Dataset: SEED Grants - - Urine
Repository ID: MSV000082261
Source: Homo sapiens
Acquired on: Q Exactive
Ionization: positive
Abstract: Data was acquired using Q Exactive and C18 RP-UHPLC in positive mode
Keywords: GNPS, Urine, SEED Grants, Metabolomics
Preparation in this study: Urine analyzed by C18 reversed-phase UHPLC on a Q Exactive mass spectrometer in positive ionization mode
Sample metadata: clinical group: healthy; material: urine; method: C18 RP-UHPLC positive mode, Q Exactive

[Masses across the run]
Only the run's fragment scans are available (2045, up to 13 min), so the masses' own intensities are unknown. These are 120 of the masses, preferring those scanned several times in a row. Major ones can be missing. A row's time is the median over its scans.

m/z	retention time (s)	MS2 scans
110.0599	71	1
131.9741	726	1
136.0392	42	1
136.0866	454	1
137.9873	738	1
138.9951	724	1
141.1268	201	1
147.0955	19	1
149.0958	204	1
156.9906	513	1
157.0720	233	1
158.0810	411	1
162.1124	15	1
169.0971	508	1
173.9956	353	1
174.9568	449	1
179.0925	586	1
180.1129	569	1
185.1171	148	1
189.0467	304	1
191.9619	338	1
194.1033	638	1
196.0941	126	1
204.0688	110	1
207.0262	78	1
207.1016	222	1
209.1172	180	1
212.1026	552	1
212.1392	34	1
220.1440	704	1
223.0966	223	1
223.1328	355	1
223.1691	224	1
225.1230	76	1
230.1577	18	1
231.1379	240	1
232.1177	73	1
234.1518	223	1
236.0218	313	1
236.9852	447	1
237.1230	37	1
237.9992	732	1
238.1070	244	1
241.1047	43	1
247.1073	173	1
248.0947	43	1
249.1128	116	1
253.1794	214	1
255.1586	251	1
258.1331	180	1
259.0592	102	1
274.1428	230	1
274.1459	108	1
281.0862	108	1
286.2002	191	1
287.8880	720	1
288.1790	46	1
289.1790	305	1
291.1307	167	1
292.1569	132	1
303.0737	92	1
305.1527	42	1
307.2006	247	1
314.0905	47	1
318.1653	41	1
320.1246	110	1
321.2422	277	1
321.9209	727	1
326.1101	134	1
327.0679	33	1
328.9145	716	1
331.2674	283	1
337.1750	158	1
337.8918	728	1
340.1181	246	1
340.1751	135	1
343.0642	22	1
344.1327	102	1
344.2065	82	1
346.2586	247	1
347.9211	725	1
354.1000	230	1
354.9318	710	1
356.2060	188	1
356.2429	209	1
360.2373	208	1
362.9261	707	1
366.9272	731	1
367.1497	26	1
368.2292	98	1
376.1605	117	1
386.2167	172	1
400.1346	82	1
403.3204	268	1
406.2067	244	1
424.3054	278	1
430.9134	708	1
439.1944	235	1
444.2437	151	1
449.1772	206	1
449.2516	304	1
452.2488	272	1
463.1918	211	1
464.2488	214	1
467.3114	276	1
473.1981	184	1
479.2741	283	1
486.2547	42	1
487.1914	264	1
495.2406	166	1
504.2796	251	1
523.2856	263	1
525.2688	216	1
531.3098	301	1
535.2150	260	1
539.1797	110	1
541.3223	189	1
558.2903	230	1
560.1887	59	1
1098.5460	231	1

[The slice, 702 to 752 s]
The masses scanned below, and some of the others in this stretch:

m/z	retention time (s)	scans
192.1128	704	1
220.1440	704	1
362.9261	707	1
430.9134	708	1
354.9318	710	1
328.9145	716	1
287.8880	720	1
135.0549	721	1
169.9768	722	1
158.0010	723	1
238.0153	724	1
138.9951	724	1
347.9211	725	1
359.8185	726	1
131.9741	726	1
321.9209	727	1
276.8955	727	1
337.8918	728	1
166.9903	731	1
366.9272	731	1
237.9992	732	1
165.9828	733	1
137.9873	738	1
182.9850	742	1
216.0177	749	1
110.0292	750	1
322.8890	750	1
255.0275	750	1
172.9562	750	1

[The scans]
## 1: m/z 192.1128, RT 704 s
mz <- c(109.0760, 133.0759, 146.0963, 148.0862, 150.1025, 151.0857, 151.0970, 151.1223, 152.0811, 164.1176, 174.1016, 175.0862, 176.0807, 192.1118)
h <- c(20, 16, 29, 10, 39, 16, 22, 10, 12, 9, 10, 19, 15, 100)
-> The ion is C10H14N3O+. Confidence 0.93.
Peak formulas, by exact mass: 192.1118: C10H14N3O+ precursor; 176.0807: C9H10N3O+ (loss of CH4); 175.0862: C10H11N2O+ (loss of NH3); 174.1016: C10H12N3+ (loss of H2O); 164.1176: C9H14N3+ (loss of CO); 152.0811: C7H10N3O+ (loss of C3H4); 151.0857: C8H11N2O+ (loss of C2H3N); 150.1025: C8H12N3+ (loss of C2H2O); 148.0862: C8H10N3+ (loss of C2H4O); 133.0759: C8H9N2+ (loss of C2H5NO); 109.0760: C6H9N2+ (loss of C4H5NO)

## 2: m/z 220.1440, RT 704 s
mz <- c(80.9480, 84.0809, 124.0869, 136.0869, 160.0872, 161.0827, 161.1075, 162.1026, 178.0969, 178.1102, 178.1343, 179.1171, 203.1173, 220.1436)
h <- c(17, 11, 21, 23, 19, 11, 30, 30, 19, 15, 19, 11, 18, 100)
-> Tentative composition C12H18N3O+. Confidence 0.81.
Peak formulas, by exact mass: 220.1436: C12H18N3O+ precursor; 203.1173: C12H15N2O+ (loss of NH3); 179.1171: C10H15N2O+ (loss of C2H3N); 178.1343: C10H16N3+ (loss of C2H2O); 178.1102: C10H14N2O+•; 178.0969: C9H12N3O+ (loss of C3H6); 162.1026: C9H12N3+ (loss of C3H6O); 161.1075: C10H13N2+ (loss of C2H5NO); 161.0827: C10H11NO+•; 160.0872: C9H10N3+ (loss of C3H8O); 136.0869: C7H10N3+ (loss of C5H8O); 124.0869: C6H10N3+ (loss of C6H8O); 84.0809: C5H10N+

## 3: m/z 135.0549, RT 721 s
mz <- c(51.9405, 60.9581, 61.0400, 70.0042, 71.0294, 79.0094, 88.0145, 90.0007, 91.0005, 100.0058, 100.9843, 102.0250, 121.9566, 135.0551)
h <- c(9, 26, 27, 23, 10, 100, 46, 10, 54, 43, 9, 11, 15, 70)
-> Tentative composition C7H7N2O+. Another ion of the same compound would help confirm this. Much of the strong signal is not assigned to this ion.

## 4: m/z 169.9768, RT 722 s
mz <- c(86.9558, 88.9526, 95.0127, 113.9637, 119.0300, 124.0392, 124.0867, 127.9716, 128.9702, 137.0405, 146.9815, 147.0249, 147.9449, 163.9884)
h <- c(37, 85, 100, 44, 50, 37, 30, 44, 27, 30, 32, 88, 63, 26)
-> Likely inorganic or metal-containing ion. Confidence 0.80.

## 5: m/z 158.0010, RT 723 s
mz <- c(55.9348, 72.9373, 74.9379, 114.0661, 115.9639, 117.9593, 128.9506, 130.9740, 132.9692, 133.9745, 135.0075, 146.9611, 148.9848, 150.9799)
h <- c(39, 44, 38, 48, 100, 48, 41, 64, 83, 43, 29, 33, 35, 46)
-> Likely inorganic or metal-containing ion. Confidence 0.80.

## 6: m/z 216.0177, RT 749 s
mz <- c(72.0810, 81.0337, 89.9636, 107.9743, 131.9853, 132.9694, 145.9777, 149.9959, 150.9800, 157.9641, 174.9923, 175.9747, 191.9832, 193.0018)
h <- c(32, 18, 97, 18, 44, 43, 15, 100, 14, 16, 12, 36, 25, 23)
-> Likely inorganic or metal-containing ion. This scan alone may not settle the call. Confidence 0.78.

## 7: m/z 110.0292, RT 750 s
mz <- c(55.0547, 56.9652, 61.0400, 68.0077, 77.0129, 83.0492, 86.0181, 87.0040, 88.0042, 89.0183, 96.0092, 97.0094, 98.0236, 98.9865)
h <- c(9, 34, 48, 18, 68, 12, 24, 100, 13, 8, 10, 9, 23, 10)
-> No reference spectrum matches. No confident formula.

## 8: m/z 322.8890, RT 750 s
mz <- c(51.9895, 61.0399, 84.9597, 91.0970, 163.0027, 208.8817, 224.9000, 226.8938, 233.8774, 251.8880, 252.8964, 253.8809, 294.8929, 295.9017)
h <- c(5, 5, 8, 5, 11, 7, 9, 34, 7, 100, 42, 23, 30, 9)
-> Likely inorganic or metal-containing ion. Confidence 0.80.

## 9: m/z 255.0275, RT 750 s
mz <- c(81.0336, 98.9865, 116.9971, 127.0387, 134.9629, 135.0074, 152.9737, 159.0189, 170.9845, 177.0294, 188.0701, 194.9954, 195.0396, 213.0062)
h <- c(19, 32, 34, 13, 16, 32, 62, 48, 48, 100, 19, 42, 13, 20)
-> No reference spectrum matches. Ranked ion formulas (unconfirmed): C9H8ClN4O3+ 0.19. Fragments with one fitting formula: 127.0387 C6H7O3+, 81.0336 C5H5O+.

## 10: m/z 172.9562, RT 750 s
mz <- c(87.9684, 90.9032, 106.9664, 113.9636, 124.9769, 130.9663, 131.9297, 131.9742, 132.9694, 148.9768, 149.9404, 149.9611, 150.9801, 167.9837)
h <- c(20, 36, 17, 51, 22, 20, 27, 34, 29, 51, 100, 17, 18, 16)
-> Likely inorganic or metal-containing ion. Confidence 0.80.

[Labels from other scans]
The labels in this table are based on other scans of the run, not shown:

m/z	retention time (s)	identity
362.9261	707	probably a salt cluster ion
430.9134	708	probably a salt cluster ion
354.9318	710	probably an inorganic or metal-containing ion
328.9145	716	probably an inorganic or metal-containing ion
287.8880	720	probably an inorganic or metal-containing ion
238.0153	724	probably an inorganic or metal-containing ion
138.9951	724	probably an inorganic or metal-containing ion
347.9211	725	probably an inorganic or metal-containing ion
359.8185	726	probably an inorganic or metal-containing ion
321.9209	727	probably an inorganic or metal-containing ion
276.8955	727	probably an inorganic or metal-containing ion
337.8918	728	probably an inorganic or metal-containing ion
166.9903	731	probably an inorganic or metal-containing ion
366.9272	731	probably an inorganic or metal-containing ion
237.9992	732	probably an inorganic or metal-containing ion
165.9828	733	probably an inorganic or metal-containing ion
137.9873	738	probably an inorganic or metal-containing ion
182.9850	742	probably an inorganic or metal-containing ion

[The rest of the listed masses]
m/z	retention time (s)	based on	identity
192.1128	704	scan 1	C10H14N3O+
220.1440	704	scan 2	tentatively C12H18N3O+
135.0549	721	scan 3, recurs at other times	tentatively C7H7N2O+ (the spectrum may be mixed) (perhaps background, or a peak's tail)
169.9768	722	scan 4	probably an inorganic or metal-containing ion
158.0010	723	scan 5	probably an inorganic or metal-containing ion
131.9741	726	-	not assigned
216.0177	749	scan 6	probably an inorganic or metal-containing ion
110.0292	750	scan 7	not assigned
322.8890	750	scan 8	probably an inorganic or metal-containing ion
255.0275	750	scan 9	not assigned
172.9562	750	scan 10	probably an inorganic or metal-containing ion